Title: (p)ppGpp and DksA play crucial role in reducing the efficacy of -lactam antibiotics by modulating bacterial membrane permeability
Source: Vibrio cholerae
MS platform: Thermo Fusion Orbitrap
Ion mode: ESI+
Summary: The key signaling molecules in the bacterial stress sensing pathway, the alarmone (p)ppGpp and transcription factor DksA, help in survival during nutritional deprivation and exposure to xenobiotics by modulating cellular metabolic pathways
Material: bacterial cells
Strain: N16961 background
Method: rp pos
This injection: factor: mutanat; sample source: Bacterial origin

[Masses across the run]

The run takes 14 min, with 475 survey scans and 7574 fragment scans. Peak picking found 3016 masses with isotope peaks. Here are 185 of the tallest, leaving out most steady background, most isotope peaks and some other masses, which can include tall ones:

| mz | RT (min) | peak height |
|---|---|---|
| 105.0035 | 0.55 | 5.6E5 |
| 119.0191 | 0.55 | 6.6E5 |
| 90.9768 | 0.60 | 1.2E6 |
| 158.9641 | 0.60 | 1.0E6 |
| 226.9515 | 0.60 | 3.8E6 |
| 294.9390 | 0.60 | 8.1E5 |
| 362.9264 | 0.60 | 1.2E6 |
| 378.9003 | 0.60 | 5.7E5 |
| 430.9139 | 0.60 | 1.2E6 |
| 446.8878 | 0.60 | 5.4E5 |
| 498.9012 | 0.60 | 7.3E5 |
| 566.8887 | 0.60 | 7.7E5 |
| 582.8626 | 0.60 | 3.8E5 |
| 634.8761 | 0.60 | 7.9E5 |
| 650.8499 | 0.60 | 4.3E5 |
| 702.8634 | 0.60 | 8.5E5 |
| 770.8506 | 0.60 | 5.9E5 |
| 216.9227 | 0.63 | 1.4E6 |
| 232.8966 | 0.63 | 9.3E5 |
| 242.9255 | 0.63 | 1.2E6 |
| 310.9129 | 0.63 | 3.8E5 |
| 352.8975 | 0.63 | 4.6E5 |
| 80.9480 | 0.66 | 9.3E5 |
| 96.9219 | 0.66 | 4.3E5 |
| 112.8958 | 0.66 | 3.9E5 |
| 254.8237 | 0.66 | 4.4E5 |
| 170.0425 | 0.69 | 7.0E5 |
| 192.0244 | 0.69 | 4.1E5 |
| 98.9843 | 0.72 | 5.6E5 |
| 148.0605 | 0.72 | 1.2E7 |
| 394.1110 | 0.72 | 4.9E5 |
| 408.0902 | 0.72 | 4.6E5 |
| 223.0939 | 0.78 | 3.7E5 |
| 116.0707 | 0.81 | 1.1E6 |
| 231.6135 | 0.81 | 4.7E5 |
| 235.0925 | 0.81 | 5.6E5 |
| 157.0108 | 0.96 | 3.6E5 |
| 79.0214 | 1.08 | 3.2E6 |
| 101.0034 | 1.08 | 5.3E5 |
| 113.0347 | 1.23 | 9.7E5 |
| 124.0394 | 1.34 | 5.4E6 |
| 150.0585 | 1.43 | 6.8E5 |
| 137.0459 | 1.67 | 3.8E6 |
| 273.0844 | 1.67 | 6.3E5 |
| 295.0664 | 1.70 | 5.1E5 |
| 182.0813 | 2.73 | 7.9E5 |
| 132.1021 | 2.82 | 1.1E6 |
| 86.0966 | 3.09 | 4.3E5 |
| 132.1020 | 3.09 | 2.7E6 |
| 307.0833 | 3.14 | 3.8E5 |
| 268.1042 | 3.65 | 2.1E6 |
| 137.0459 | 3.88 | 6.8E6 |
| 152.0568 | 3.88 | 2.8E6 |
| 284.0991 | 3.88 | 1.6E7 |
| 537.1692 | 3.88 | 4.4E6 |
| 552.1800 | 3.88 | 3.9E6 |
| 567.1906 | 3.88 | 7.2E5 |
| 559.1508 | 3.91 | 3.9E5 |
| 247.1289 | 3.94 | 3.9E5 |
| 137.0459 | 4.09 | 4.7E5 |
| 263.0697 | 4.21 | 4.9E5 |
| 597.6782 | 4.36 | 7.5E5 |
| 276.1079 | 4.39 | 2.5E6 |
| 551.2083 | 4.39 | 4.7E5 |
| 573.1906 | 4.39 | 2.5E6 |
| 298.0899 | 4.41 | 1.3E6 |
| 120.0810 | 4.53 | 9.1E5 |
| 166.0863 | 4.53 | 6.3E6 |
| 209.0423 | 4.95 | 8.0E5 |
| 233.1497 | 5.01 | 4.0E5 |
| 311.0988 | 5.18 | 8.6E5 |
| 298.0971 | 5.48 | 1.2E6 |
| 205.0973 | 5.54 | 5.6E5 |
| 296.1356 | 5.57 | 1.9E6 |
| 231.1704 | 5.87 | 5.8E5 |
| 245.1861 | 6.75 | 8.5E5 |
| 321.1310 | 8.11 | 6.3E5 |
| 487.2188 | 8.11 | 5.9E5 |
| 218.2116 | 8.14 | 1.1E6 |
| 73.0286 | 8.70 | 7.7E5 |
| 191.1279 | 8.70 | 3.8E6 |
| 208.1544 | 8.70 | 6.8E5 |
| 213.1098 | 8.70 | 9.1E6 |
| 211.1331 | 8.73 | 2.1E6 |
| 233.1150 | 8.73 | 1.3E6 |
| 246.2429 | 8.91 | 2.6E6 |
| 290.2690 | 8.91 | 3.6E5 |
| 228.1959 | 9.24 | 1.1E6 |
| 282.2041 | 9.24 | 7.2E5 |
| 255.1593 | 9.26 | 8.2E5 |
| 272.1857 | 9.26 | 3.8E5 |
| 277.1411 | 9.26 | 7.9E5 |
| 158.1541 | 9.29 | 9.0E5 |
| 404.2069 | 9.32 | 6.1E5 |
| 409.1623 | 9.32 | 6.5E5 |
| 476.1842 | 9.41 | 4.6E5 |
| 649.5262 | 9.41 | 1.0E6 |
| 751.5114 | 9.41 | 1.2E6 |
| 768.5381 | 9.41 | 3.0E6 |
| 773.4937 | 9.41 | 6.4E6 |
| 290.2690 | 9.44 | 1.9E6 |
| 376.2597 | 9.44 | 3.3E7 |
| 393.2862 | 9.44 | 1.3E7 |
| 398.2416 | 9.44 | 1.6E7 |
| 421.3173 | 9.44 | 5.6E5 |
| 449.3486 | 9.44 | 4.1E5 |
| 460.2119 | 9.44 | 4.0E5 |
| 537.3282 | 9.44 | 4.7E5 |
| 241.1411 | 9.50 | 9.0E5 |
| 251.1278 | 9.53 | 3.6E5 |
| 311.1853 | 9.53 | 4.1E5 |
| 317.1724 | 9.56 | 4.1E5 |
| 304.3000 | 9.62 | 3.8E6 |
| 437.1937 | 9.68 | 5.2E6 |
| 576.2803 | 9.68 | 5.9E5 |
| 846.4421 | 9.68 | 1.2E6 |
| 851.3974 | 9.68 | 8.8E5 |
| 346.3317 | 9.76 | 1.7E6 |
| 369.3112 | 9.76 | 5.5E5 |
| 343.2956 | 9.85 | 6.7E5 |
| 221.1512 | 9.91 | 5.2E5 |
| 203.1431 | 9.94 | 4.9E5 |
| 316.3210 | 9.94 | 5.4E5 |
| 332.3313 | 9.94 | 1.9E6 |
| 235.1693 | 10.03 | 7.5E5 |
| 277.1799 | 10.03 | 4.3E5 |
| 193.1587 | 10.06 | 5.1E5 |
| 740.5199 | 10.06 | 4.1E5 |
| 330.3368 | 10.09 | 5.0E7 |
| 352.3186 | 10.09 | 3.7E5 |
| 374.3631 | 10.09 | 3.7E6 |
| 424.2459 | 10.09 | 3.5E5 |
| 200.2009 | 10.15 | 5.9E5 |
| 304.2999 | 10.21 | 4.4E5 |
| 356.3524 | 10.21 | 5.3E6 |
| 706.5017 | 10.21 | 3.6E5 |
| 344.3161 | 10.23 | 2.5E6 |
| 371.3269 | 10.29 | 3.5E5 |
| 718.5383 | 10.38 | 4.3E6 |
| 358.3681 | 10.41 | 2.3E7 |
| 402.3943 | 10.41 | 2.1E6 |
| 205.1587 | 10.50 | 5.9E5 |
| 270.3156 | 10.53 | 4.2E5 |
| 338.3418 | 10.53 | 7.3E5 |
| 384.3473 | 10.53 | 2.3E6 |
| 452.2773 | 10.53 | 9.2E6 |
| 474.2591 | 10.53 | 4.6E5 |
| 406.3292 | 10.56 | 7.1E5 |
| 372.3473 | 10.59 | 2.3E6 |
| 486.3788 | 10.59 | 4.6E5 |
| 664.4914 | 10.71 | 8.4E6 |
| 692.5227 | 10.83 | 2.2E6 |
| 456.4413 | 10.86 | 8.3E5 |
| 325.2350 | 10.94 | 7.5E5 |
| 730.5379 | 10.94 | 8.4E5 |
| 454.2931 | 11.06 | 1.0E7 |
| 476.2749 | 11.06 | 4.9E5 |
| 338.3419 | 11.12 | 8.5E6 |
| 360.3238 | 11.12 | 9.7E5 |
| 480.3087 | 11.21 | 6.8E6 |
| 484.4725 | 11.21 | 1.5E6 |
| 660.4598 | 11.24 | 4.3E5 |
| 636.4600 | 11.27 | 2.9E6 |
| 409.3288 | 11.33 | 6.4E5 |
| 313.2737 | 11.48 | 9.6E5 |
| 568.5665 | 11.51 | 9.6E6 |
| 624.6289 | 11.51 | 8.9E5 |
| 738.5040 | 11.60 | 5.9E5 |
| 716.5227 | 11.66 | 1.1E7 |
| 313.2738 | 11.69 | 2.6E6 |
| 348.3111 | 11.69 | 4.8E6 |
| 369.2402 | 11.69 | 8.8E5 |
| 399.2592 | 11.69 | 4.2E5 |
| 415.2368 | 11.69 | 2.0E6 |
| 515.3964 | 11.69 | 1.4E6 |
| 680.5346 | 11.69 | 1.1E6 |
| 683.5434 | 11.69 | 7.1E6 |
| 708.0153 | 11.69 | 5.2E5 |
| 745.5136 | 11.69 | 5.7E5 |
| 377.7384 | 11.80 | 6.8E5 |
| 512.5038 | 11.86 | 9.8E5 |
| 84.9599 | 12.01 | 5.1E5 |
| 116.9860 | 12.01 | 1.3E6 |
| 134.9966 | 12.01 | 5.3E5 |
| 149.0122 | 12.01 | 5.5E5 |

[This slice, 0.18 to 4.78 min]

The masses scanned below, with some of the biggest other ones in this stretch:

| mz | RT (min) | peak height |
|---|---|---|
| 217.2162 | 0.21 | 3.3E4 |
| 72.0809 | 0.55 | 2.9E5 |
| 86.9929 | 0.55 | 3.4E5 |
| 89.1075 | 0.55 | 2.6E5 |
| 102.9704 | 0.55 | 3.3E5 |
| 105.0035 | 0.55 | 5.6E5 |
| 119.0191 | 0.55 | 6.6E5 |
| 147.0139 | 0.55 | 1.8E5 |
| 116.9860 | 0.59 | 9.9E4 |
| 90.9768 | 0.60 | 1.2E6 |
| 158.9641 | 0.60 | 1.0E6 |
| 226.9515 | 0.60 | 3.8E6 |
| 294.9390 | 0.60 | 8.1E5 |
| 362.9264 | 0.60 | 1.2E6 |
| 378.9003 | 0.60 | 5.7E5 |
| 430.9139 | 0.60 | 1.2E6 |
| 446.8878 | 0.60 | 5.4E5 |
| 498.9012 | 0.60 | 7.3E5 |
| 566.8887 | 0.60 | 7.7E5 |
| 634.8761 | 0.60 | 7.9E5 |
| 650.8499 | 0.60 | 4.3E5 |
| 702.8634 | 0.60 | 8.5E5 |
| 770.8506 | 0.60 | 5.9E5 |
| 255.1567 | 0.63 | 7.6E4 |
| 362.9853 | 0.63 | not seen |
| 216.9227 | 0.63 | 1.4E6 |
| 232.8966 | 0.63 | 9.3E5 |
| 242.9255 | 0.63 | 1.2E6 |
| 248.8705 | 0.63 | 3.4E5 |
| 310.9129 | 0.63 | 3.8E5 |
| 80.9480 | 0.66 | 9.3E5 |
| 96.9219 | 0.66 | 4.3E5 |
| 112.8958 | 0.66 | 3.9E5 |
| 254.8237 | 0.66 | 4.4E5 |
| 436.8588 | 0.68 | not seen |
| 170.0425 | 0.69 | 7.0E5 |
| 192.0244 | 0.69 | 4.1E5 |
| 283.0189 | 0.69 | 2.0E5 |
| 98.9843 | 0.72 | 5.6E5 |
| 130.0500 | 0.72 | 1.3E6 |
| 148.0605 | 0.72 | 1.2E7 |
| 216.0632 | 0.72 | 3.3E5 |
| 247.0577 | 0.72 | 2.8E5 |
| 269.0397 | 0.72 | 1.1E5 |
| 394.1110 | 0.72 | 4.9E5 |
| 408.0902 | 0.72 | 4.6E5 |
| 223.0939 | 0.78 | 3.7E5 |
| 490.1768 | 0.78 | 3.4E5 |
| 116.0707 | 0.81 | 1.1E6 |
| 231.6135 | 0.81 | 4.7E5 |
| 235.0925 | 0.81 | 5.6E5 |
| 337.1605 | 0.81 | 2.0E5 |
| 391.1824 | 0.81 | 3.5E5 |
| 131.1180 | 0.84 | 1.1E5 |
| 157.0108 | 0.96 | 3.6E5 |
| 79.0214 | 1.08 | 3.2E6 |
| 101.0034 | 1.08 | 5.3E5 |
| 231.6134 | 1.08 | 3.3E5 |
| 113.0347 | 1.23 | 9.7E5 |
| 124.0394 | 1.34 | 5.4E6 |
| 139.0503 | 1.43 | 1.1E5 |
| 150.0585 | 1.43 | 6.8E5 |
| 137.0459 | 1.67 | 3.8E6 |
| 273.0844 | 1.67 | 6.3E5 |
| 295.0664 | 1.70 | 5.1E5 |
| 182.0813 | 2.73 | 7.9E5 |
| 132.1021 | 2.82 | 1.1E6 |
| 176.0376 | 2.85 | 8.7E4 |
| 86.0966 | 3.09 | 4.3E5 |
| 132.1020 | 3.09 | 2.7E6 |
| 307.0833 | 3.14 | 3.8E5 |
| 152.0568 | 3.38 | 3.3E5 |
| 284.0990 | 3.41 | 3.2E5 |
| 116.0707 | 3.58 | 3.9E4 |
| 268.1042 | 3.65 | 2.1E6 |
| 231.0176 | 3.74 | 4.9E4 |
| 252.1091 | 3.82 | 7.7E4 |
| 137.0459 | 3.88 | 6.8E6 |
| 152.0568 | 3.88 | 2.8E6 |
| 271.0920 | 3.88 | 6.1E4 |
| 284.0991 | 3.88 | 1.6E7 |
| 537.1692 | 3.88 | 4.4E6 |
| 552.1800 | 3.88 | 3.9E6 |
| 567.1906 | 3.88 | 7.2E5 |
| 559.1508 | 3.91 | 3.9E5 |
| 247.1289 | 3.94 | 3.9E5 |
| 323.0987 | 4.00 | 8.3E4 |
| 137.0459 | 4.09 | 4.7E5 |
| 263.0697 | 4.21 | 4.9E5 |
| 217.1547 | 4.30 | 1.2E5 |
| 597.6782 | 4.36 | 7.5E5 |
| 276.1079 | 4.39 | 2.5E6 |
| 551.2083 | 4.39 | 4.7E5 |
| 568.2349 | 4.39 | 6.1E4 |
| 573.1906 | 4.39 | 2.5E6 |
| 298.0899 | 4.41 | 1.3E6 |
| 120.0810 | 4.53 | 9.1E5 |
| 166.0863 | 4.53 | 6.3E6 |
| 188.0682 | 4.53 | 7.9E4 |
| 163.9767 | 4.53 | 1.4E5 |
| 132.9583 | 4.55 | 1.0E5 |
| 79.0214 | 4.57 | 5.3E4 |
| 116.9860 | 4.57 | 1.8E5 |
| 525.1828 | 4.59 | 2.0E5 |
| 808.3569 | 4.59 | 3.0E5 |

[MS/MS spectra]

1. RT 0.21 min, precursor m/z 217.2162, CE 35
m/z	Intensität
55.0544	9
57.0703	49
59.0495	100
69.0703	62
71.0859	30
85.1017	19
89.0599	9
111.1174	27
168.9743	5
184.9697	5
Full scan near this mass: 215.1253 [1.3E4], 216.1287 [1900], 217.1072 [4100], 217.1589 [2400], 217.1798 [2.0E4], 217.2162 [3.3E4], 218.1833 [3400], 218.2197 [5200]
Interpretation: C13H29O2+; most likely C13H28O2 as [M+H]+. No structure assigned.
Peaks: 111.1174 C8H15+; 85.1017 C6H13+; 71.0859 C5H11+; 69.0703 C5H9+; 59.0495 C3H7O+; 57.0703 C4H9+; 55.0544 C4H7+

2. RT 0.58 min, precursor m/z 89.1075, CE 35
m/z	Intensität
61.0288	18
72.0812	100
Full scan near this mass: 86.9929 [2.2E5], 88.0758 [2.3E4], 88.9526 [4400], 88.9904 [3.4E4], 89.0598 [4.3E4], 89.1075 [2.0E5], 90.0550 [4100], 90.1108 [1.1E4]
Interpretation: [M+H]+ of C4H12N2: Putrescine, NCCCCN. Likely class: Organonitrogen compounds.
Peaks: 72.0812 C4H10N+
Chance of each structure for C4H12N2 [M+H]+: Putrescine, NCCCCN: 0.93; something else: 0.07

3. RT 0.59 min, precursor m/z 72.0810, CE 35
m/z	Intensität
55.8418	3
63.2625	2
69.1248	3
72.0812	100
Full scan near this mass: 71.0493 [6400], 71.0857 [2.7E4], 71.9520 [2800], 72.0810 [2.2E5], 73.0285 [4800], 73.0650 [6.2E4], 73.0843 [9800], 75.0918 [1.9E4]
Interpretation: Appears at about the same time as scan 2, and the two masses fit one molecule, C4H12N2, as [M+H]+ there and [M+H-NH3]+ here. So this ion is probably C4H10N+.

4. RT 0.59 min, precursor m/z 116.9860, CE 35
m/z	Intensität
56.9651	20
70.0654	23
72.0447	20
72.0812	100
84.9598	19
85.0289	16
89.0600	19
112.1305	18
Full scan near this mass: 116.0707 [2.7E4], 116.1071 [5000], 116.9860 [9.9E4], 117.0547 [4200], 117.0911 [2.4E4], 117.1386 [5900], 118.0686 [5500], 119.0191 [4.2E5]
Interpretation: Reads as inorganic or metal-containing ion. A better scan would help confirm this.

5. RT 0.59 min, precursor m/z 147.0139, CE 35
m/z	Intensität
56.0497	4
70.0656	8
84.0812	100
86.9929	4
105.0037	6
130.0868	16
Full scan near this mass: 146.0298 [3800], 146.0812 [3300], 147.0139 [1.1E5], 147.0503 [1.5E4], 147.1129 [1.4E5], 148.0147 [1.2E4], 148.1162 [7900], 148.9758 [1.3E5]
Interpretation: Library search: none. Formula: undetermined. The spectrum may be mixed.

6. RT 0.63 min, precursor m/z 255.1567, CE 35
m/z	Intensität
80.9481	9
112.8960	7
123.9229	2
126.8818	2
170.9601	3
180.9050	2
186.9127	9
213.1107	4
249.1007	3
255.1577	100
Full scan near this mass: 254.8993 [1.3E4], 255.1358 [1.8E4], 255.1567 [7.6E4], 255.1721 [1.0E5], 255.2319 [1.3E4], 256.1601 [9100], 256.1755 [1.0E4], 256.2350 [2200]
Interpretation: Ion formula probably C12H24NaO4+. This ion alone may not settle the call. The spectrum may be mixed.

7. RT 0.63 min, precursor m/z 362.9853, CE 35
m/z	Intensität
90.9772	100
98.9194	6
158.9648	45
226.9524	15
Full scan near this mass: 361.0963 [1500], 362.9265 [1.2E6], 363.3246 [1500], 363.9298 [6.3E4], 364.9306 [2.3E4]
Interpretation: Reads as inorganic or metal-containing ion.

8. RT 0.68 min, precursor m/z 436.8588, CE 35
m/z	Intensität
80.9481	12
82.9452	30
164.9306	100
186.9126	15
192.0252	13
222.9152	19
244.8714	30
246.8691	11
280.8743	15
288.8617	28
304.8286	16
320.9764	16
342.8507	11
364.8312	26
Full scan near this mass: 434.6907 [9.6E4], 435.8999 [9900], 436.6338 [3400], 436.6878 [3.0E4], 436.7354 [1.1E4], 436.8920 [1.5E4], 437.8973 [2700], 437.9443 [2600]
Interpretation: Reads as inorganic or metal-containing ion.

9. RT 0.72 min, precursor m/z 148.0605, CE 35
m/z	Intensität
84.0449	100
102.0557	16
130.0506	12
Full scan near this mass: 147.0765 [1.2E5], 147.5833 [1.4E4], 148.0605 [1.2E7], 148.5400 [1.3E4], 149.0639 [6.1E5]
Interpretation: [M+H]+ of C5H9NO4: glutamic acid, NC(CCC(=O)O)C(=O)O. Likely class: Carboxylic acids and derivatives.
Peaks: 130.0506 C5H8NO3+; 102.0557 C4H8NO2+; 84.0449 C4H6NO+
Chance of each structure for C5H9NO4 [M+H]+: glutamic acid, NC(CCC(=O)O)C(=O)O: 0.94; something else: 0.06

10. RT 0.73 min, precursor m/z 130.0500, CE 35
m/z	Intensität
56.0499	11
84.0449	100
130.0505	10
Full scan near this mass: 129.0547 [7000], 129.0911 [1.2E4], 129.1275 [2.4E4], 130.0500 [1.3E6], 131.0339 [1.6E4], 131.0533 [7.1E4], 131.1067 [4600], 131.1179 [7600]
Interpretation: Comes out with scan 9, and together they fit one molecule, C5H9NO4, as [M+H]+ there and [M+H-H2O]+ here. So this ion is probably C5H8NO3+.
Peaks: 130.0505 precursor; 84.0449 C4H6NO+; 56.0499 C3H6N+
Chance of each structure for C5H7NO3 [M+H]+: Pyroglutamic acid, O=C1CCC(C(=O)O)N1: 0.34; 3-methyl-4-oxoazetidine-2-carboxylic acid, CC1C(=O)NC1C(=O)O: 0.08; 4-Oxoproline, O=C1CNC(C(=O)O)C1: 0.04; something else: 0.54

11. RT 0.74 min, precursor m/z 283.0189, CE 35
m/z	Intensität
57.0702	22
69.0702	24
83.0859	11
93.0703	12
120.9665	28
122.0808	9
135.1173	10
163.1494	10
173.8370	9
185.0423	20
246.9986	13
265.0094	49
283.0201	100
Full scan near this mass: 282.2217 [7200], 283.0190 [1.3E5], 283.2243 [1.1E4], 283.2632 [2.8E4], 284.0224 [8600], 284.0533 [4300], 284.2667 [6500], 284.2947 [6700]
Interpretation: C6H13NaO9P+; most likely C6H13O9P as [M+Na]+. No structure assigned.
Peaks: 283.0201 precursor; 265.0094 C6H11NaO8P+; 185.0423 C6H10NaO5+; 69.0702 C5H9+; 57.0702 C4H9+

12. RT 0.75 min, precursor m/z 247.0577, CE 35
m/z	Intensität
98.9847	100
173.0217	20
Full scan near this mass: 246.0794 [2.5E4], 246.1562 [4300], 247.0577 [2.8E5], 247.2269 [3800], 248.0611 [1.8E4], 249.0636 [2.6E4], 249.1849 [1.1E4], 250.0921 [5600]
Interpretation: [M+H]+ of C6H15O8P, probably glycero-3-phospho-(1'-glycerol), O=P(O)(OCC(O)CO)OCC(O)CO.
Peaks: 173.0217 C3H10O6P+; 98.9847 H4O4P+
Chance of each structure for C6H15O8P [M+H]+: glycero-3-phospho-(1'-glycerol), O=P(O)(OCC(O)CO)OCC(O)CO: 0.72; O=P(O)(OCC(O)CO)OC(CO)CO: 0.04; something else: 0.24

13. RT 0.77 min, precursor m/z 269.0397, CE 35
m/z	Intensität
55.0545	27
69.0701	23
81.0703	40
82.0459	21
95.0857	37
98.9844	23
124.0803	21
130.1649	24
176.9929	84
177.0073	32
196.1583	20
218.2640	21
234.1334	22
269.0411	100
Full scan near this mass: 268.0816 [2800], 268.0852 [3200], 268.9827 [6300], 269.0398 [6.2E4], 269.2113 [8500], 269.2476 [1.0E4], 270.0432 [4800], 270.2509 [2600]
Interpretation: Comes out with scan 12, and together they fit one molecule, C6H15O8P, as [M+H]+ there and [M+Na]+ here. The ion is then C6H15NaO8P+.

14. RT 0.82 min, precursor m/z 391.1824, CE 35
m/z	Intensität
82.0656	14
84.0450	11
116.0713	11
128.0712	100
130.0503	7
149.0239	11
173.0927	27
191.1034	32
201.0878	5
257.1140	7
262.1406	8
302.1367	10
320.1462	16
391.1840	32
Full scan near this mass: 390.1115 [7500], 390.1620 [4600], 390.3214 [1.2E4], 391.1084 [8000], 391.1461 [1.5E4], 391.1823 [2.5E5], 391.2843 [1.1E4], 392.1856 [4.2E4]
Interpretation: C15H27N4O8+; most likely C15H26N4O8 as [M+H]+. No structure assigned. Likely class: Carboxylic acids and derivatives.
Peaks: 391.1840 precursor; 320.1462 C12H22N3O7+; 302.1367 C12H20N3O6+; 262.1406 C10H20N3O5+; 257.1140 C11H17N2O5+; 201.0878 C8H13N2O4+; 191.1034 C7H15N2O4+; 173.0927 C7H13N2O3+; 149.0239 C8H5O3+; 130.0503 C5H8NO3+; 128.0712 C6H10NO2+; 116.0713 C5H10NO2+; 84.0450 C4H6NO+; 82.0656 C5H8N+
Chance of each structure for C15H26N4O8 [M+H]+: alanyl-gamma-glutamyl-meso-diaminopimelic acid, CC(N)C(=O)NC(CCC(=O)NC(CCCC(N)C(=O)O)C(=O)O)C(=O)O: 0.48; CC(NC(=O)C(CCCC(N)C(=O)O)NC(=O)CCC(N)C(=O)O)C(=O)O: 0.07; something else: 0.45

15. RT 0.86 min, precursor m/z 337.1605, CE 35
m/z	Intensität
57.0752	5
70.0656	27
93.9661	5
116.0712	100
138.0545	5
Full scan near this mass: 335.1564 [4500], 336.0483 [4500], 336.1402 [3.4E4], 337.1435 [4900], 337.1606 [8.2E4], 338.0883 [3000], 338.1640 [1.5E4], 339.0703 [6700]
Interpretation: Ion formula probably C13H25N2O8+.
Peaks: 116.0712 C5H10NO2+; 70.0656 C4H8N+
Chance of each structure for C13H24N2O8 [M+H]+: CC(=O)NC1C(O)OC(CO)C(O)C1OC(C)CNCC(=O)O: 0.43; something else: 0.57

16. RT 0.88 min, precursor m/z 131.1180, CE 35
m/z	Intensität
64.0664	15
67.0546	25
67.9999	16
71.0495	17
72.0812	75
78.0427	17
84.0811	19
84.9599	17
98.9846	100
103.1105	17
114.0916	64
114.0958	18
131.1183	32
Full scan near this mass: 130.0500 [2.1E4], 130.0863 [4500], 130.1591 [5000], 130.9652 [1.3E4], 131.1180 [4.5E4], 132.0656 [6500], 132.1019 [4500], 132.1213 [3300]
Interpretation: C6H15N2O+; most likely C6H14N2O as [M+H]+. No structure assigned. A better scan would help confirm this.
Peaks: 131.1183 precursor; 114.0916 C6H12NO+; 84.0811 C5H10N+; 72.0812 C4H10N+; 71.0495 C4H7O+; 67.0546 C5H7+
Chance of each structure for C6H14N2O [M+H]+: NCCCCNCC=O (in silico): 0.13; N-acetylputrescine, CC(=O)NCCCCN: 0.09; something else: 0.78

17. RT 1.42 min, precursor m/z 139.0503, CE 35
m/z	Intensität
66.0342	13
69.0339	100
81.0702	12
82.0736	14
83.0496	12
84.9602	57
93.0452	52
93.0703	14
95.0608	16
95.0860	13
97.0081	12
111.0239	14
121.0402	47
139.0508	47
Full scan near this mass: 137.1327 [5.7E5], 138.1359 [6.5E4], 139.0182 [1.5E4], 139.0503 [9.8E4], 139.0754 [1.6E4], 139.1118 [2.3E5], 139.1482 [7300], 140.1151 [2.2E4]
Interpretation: C6H7N2O2+; most likely C6H6N2O2 as [M+H]+. No structure assigned.
Peaks: 139.0508 precursor; 121.0402 C6H5N2O+; 95.0608 C5H7N2+; 93.0452 C5H5N2+; 83.0496 C5H7O+; 69.0339 C4H5O+; 66.0342 C4H4N+
Chance of each structure for C6H6N2O2 [M+H]+: Urocanic acid, O=C(O)C=Cc1cnc[nH]1: 0.44; 2-(1H-pyrimidin-6-ylidene)acetic acid, O=C(O)C=C1C=CN=CN1: 0.10; 2-cyanoethyl-isoxazolin-5-one, N#CCCC1=NOC(=O)C1: 0.03; 1H-1,4-diazepine-7-carboxylic acid, O=C(O)C1=CC=NC=CN1: 0.03; 3-imino-4H-pyridine-2-carboxylic acid, N=C1CC=CN=C1C(=O)O: 0.03; something else: 0.37

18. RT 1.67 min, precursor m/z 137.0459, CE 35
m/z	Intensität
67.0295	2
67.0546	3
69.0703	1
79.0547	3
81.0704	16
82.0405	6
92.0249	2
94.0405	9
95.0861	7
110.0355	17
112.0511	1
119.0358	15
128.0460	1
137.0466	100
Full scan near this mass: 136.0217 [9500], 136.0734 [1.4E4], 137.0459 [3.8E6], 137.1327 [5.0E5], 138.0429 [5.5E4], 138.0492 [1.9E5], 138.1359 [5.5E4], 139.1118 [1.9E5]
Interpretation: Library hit: Hypoxanthine; C5H4N4O; [M+H]+; n1c[nH]c2nc[nH]c(=O)c12. (Organoheterocyclic compounds / Imidazopyrimidines).
Peaks: 137.0466 precursor; 119.0358 C5H3N4+; 110.0355 C4H4N3O+; 94.0405 C4H4N3+; 92.0249 C4H2N3+; 82.0405 C3H4N3+; 67.0295 C3H3N2+

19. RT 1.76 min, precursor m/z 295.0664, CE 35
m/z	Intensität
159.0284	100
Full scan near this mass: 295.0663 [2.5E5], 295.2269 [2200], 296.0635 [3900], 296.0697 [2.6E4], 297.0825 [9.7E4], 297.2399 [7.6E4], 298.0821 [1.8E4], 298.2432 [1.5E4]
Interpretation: Appears at about the same time as scan 18, and together they fit one molecule, C5H4N4O, as [M+H]+ there and [2M+Na]+ here. The ion is then C10H8N8NaO2+.
Peaks: 159.0284 C5H4N4NaO+

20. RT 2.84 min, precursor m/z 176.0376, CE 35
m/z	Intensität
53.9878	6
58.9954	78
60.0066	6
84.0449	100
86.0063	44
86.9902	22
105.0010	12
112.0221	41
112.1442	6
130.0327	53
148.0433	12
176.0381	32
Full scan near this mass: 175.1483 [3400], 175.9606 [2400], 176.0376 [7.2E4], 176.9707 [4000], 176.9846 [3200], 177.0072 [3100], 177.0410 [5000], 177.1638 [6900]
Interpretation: Composition C6H10NO3S+; not identified further. Likely class: Carboxylic acids and derivatives.
Peaks: 176.0381 precursor; 148.0433 C5H10NO2S+; 130.0327 C5H8NOS+; 112.0221 C5H6NS+; 105.0010 C3H5O2S+; 86.9902 C3H3OS+; 86.0063 C3H4NS+; 84.0449 C4H6NO+; 58.9954 C2H3S+
Chance of each structure for C6H9NO3S [M+H]+: 2-acetyl-1,3-thiazolidine-4-carboxylic acid, CC(=O)C1NC(C(=O)O)CS1: 0.27; O=CCC1NC(C(=O)O)CS1 (in silico): 0.03; something else: 0.70

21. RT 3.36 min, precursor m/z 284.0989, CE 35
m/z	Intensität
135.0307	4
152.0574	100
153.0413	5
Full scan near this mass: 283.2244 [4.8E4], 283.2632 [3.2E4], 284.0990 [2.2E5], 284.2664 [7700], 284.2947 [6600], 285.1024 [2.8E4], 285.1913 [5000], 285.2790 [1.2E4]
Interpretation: Neutral formula C10H13N5O5 ([M+H]+); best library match Guanosine, SMILES Nc1nc(=O)c2ncn(C3OC(CO)C(O)C3O)c2[nH]1. Class: Nucleosides, nucleotides, and analogues > Purine nucleosides.
Peaks: 153.0413 C5H5N4O2+; 152.0574 C5H6N5O+ protonated guanine; 135.0307 C5H3N4O+

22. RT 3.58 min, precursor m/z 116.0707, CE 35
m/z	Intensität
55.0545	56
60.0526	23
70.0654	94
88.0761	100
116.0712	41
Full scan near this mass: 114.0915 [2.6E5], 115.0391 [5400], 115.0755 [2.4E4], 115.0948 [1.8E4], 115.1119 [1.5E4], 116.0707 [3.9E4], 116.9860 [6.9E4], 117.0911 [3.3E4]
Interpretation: Composition C5H10NO2+; not identified further.
Peaks: 116.0712 precursor; 88.0761 C4H10NO+; 70.0654 C4H8N+; 55.0545 C4H7+
Chance of each structure: N-Lactoyl ethanolamine, CC(O)C(=O)NCCO as [M+H-H2O]+: 0.24; N-Formylmorpholine, O=CN1CCOCC1 as [M+H]+: 0.03; something else: 0.73

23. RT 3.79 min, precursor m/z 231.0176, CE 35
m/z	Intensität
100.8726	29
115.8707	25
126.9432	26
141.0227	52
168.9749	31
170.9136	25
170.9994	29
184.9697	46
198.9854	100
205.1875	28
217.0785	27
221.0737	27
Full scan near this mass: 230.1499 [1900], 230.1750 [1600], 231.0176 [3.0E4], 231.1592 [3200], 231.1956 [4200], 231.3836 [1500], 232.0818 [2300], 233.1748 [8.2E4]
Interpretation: Reads as inorganic or metal-containing ion.

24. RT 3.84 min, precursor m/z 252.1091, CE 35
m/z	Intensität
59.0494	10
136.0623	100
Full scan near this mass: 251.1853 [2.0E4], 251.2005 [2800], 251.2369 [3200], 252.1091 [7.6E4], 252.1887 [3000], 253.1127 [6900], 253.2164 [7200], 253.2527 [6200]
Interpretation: Ion formula probably C10H14N5O3+.
Peaks: 136.0623 C5H6N5+; 59.0494 C3H7O+

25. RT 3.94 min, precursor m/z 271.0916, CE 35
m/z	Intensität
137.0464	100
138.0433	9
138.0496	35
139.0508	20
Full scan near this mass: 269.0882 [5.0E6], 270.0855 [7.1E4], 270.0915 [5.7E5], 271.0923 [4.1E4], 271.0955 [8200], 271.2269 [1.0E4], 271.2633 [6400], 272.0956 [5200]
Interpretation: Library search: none. Formula: undetermined. Precursor loses C5H8O4 to 139.0508. Small ions: 139.0508 C6H7N2O2+, 137.0464 C5H5N4O+.

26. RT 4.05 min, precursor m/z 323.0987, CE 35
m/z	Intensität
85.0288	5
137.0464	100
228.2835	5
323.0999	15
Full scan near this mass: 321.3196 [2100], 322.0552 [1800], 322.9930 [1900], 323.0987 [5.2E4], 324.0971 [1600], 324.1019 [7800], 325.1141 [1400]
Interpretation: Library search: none. Tentative formulas, best first: C13H15N4O6+, score 0.54. Top candidate: [M+H]+ of C13H14N4O6. Under C13H15N4O6+: fragments: 137.0464 C5H5N4O+, 85.0288 C4H5O2+.

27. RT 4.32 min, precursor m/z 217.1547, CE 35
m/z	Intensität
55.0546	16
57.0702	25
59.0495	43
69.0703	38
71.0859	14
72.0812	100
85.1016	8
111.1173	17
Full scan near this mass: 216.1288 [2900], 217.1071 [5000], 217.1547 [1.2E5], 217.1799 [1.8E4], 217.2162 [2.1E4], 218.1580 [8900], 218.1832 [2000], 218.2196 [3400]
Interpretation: C10H21N2O3+; most likely C10H20N2O3 as [M+H]+. No structure assigned. Likely class: Carboxylic acids and derivatives.
Peaks: 111.1173 C8H15+; 85.1016 C6H13+; 72.0812 C4H10N+; 71.0859 C5H11+; 69.0703 C5H9+; 59.0495 C3H7O+; 57.0702 C4H9+; 55.0546 C4H7+

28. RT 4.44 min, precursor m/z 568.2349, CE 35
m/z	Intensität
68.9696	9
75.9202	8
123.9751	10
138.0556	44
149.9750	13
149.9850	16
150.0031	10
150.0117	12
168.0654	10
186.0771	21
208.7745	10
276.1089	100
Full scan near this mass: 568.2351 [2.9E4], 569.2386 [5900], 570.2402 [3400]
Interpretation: Composition C22H38N3O14+; not identified further. This ion alone may not settle the call.
Peaks: 276.1089 C11H18NO7+; 186.0771 C8H12NO4+; 168.0654 C8H10NO3+; 150.0031 C3H4NO6+; 138.0556 C7H8NO2+

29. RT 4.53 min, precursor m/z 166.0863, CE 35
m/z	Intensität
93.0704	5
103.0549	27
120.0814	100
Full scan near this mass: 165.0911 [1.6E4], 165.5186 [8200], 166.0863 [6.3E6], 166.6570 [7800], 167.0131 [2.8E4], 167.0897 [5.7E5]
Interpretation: [M+H]+, C9H11NO2, C(N)(Cc1ccccc1)C(=O)O, Phenylalanine [level 2]. Class: Carboxylic acids and derivatives.
Peaks: 120.0814 C8H10N+; 103.0549 C8H7+; 93.0704 C7H9+

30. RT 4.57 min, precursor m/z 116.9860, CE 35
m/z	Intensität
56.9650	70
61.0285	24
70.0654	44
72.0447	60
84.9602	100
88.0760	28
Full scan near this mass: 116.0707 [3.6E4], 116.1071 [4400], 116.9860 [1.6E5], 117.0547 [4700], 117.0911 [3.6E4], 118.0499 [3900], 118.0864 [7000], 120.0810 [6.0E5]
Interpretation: Reads as inorganic or metal-containing ion. A better scan would help confirm this.

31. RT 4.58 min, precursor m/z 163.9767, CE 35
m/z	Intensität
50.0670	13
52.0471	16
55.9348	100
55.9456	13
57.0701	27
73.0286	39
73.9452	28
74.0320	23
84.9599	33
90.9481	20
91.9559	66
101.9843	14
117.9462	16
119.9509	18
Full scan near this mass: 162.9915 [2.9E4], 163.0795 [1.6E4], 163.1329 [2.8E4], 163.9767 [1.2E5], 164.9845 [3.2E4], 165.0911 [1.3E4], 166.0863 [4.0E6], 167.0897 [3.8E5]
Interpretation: Reads as inorganic or metal-containing ion.

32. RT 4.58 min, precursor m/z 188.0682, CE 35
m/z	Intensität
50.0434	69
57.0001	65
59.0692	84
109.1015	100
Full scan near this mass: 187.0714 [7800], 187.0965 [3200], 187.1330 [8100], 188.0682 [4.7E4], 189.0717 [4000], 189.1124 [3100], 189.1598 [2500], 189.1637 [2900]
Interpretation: Appears at about the same time as scan 29, and together they fit one molecule, C9H11NO2, as [M+H]+ there and [M+Na]+ here. That would make the ion C9H11NNaO2+.

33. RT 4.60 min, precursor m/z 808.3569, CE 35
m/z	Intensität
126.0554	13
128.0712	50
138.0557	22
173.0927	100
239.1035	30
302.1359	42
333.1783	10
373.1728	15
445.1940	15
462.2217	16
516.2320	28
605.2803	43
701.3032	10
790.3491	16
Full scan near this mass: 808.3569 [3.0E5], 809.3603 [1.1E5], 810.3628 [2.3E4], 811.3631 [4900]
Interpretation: Tentatively CC(=O)NC1C(O)OC(CO)C(O)C1OC(C)C(=O)NC(C)C(=O)NC(CCC(=O)NC(CCCC(N)C(=O)O)C(=O)NC(C)C(=O)NC(C)C(=O)O)C(=O)O or a related isomer (C32H53N7O17, [M+H]+).
Peaks: 790.3491 C32H52N7O16+; 701.3032 C29H45N6O14+; 605.2803 C24H41N6O12+; 333.1783 C13H25N4O6+; 302.1359 C12H20N3O6+; 239.1035 C11H15N2O4+; 173.0927 C7H13N2O3+; 138.0557 C7H8NO2+; 128.0712 C6H10NO2+; 126.0554 C6H8NO2+

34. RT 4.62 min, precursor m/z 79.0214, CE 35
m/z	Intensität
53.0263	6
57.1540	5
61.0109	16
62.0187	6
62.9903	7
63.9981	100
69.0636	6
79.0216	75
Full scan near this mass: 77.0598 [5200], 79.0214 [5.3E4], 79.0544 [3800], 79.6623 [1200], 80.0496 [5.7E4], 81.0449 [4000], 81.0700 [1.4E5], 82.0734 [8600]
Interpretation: [M+H]+ of C2H6OS: Dimethyl sulfoxide, C[S+](C)[O-].
Peaks: 79.0216 precursor; 62.9903 CH3OS+; 61.0109 C2H5S+
Chance of each structure for C2H6OS [M+H]+: Dimethyl sulfoxide, C[S+](C)[O-]: 0.90; something else: 0.10

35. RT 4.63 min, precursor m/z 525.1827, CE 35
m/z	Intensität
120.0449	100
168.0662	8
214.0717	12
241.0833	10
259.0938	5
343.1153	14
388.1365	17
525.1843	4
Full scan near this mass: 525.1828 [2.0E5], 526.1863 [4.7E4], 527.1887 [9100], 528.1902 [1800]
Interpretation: [M+H]+ of C22H28N4O11; best candidate, uncertain: Nc1ccc(C(=O)NC(CCC(=O)NC(CCC(=O)NC(CCC(=O)O)C(=O)O)C(=O)O)C(=O)O)cc1. Likely class: Carboxylic acids and derivatives.
Peaks: 525.1843 precursor; 388.1365 C15H22N3O9+; 343.1153 C14H19N2O8+; 259.0938 C10H15N2O6+; 241.0833 C10H13N2O5+; 214.0717 C9H12NO5+; 168.0662 C8H10NO3+; 120.0449 C7H6NO+
Chance of each structure for C22H28N4O11 [M+H]+: Nc1ccc(C(=O)NC(CCC(=O)NC(CCC(=O)NC(CCC(=O)O)C(=O)O)C(=O)O)C(=O)O)cc1: 0.70; something else: 0.30

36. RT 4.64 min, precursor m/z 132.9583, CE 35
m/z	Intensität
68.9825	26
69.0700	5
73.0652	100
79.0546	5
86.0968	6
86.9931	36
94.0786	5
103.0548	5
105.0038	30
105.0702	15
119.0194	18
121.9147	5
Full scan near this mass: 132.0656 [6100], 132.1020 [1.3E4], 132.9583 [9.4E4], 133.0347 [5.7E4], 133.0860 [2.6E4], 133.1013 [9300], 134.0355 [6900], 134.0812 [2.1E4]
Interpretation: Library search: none. Formula: undetermined. The spectrum may be mixed.

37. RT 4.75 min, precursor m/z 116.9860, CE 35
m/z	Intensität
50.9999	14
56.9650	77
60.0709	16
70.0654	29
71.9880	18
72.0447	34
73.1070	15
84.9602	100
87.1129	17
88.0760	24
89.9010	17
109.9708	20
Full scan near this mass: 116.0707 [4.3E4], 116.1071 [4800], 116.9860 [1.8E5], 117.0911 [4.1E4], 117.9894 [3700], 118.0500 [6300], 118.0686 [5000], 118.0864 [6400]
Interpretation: Reads as inorganic or metal-containing ion. A better scan would help confirm this.

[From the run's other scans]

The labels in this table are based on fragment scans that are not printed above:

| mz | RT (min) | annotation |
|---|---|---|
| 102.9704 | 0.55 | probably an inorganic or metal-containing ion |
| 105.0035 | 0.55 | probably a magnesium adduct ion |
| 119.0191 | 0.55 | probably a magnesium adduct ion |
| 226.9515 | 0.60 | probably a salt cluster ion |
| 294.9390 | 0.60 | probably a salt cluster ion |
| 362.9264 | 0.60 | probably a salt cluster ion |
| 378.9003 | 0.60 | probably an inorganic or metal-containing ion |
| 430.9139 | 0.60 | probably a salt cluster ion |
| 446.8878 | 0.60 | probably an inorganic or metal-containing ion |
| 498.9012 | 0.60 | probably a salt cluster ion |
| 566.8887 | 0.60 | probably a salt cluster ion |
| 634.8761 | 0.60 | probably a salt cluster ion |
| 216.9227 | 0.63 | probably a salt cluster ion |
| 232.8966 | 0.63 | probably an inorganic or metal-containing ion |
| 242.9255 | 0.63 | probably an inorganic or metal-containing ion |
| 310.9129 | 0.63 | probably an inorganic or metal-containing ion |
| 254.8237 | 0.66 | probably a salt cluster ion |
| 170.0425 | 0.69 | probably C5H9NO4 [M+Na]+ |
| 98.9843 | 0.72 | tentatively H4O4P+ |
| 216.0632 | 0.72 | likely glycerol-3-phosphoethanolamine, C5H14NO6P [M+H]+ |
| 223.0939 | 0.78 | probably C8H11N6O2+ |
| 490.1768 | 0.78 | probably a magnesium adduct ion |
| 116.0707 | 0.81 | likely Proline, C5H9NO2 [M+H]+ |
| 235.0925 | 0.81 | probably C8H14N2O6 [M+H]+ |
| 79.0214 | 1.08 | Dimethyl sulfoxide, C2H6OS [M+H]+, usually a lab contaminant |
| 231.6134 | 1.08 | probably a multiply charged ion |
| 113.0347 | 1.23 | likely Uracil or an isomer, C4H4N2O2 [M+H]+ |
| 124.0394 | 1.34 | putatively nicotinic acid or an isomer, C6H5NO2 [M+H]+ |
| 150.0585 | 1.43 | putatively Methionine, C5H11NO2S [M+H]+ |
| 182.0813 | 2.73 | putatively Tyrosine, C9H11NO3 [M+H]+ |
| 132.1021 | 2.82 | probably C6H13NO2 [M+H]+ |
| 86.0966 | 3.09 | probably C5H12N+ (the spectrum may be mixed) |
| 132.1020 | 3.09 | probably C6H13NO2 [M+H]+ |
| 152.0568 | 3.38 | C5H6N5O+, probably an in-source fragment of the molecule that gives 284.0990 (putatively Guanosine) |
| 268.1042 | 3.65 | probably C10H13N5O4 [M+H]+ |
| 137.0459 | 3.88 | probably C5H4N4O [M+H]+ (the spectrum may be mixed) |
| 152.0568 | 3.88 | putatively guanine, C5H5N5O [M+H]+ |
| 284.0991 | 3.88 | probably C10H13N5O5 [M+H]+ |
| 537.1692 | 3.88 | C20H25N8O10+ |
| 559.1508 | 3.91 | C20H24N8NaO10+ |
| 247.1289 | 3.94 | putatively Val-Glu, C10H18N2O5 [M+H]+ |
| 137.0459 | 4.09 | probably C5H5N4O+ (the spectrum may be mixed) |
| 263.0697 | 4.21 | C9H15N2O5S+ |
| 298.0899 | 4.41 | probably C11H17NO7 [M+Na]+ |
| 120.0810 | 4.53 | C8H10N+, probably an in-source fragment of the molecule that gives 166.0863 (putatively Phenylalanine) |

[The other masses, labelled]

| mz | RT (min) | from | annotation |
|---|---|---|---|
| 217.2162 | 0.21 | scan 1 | probably C13H28O2 [M+H]+ |
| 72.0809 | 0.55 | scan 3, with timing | probably [M+H-NH3]+ of the molecule that gives 89.1075 (Putrescine) |
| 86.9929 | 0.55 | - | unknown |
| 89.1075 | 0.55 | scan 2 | Putrescine, C4H12N2 [M+H]+ |
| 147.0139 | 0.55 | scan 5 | unknown |
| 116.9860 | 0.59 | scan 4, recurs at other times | probably an inorganic or metal-containing ion (perhaps background, or a peak's tail) |
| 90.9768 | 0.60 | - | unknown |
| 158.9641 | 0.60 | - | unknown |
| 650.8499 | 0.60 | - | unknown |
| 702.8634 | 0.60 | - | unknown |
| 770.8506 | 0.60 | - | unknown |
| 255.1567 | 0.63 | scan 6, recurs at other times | tentatively C12H24NaO4+ (the spectrum may be mixed) (perhaps background, or a peak's tail) |
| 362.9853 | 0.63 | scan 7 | probably an inorganic or metal-containing ion (not in the survey scan, so doubtful) |
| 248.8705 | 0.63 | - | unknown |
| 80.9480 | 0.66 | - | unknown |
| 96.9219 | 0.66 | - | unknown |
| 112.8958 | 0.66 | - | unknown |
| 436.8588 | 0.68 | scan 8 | probably an inorganic or metal-containing ion (not in the survey scan, so doubtful) |
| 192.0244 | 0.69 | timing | probably [M+2Na-H]+ of the molecule that gives 170.0425 (C5H9NO4) |
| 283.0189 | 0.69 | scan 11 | probably C6H13O9P [M+Na]+ |
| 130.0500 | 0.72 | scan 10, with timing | probably [M+H-H2O]+ of the molecule that gives 148.0605 (glutamic acid) |
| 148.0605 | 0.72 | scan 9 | glutamic acid, C5H9NO4 [M+H]+ |
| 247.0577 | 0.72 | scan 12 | likely glycero-3-phospho-(1'-glycerol), C6H15O8P [M+H]+ |
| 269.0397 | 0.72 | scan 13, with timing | probably [M+Na]+ of the molecule that gives 247.0577 (likely glycero-3-phospho-(1'-glycerol)) |
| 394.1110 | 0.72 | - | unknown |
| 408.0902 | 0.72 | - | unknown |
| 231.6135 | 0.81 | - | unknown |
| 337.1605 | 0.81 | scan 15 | tentatively C13H25N2O8+ |
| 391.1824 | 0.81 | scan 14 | probably C15H26N4O8 [M+H]+ |
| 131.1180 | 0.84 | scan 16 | probably C6H14N2O [M+H]+ |
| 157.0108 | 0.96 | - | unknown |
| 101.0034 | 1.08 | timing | probably [M+Na]+ of the molecule that gives 79.0214 (Dimethyl sulfoxide), usually a lab contaminant |
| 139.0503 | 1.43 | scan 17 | probably C6H6N2O2 [M+H]+ |
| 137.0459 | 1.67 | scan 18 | putatively Hypoxanthine, C5H4N4O [M+H]+ |
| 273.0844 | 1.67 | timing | probably [2M+H]+ of the molecule that gives 137.0459 (putatively Hypoxanthine) |
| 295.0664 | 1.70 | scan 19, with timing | probably [2M+Na]+ of the molecule that gives 137.0459 (putatively Hypoxanthine) |
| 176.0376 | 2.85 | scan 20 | C6H10NO3S+ |
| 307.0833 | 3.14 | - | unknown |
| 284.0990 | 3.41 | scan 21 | putatively Guanosine, C10H13N5O5 [M+H]+ |
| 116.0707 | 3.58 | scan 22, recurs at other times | C5H10NO2+ (perhaps background, or a peak's tail) |
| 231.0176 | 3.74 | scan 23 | probably an inorganic or metal-containing ion |
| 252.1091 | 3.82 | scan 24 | tentatively C10H14N5O3+ |
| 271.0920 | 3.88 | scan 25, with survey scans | probably an isotope peak of 269.0882 |
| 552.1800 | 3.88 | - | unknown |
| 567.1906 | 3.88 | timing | probably [2M+H]+ of the molecule that gives 284.0991 (C10H13N5O5) |
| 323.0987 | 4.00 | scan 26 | unknown |
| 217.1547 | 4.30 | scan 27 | probably C10H20N2O3 [M+H]+ |
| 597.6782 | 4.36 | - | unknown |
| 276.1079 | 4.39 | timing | probably [M+H]+ of the molecule that gives 298.0899 (C11H17NO7) |
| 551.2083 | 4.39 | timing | probably [2M+H]+ of the molecule that gives 298.0899 (C11H17NO7) |
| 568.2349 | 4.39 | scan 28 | probably C22H38N3O14+ |
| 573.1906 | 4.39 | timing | probably [2M+Na]+ of the molecule that gives 298.0899 (C11H17NO7) |
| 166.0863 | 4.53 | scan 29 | putatively Phenylalanine, C9H11NO2 [M+H]+ |
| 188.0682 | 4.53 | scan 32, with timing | probably [M+Na]+ of the molecule that gives 166.0863 (putatively Phenylalanine) |
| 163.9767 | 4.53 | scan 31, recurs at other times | probably an inorganic or metal-containing ion (perhaps background, or a peak's tail) |
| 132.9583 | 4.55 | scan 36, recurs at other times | unknown (perhaps background, or a peak's tail) |
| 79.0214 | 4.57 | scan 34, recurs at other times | Dimethyl sulfoxide, C2H6OS [M+H]+, usually a lab contaminant (perhaps background, or a peak's tail) |
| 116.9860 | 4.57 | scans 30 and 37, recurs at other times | probably an inorganic or metal-containing ion (perhaps background, or a peak's tail) |
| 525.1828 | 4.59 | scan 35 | tentatively Nc1ccc(C(=O)NC(CCC(=O)NC(CCC(=O)NC(CCC(=O)O)C(=O)O)C(=O)O)C(=O)O)cc1, C22H28N4O11 [M+H]+ |
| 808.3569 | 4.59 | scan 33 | tentatively CC(=O)NC1C(O)OC(CO)C(O)C1OC(C)C(=O)NC(C)C(=O)NC(CCC(=O)NC(CCCC(N)C(=O)O)C(=O)NC(C)C(=O)NC(C)C(=O)O)C(=O)O or an isomer, C32H53N7O17 [M+H]+ |

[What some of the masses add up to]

- At 0.55 min, 2 masses probably come from one molecule, Putrescine (C4H12N2): 89.1075 [M+H]+ and 72.0809 [M+H-NH3]+.
- At 0.69 min, 2 masses probably come from one molecule, C5H9NO4: 170.0425 [M+Na]+ and 192.0244 [M+2Na-H]+.
- At 0.72 min, 2 masses probably come from one molecule, glutamic acid (C5H9NO4): 148.0605 [M+H]+ and 130.0500 [M+H-H2O]+.
- At 0.72 min, 2 masses probably come from one molecule, likely glycero-3-phospho-(1'-glycerol) (C6H15O8P): 247.0577 [M+H]+ and 269.0397 [M+Na]+.
- At 1.08 min, 2 masses probably come from one molecule, Dimethyl sulfoxide (C2H6OS), usually a lab contaminant: 79.0214 [M+H]+ and 101.0034 [M+Na]+.
- At 1.67 min, 3 masses probably come from one molecule, putatively Hypoxanthine (C5H4N4O): 137.0459 [M+H]+, 273.0844 [2M+H]+ and 295.0664 [2M+Na]+.
- At 3.41 min, 2 masses probably come from one molecule, putatively Guanosine (C10H13N5O5): 284.0990 [M+H]+ and 152.0568 fragment.
- At 3.88 min, 2 masses probably come from one molecule, C10H13N5O5: 284.0991 [M+H]+ and 567.1906 [2M+H]+.
- At 4.41 min, 4 masses probably come from one molecule, C11H17NO7: 298.0899 [M+Na]+, 276.1079 [M+H]+, 551.2083 [2M+H]+ and 573.1906 [2M+Na]+.
- At 4.53 min, 3 masses probably come from one molecule, putatively Phenylalanine (C9H11NO2): 166.0863 [M+H]+, 188.0682 [M+Na]+ and 120.0810 fragment.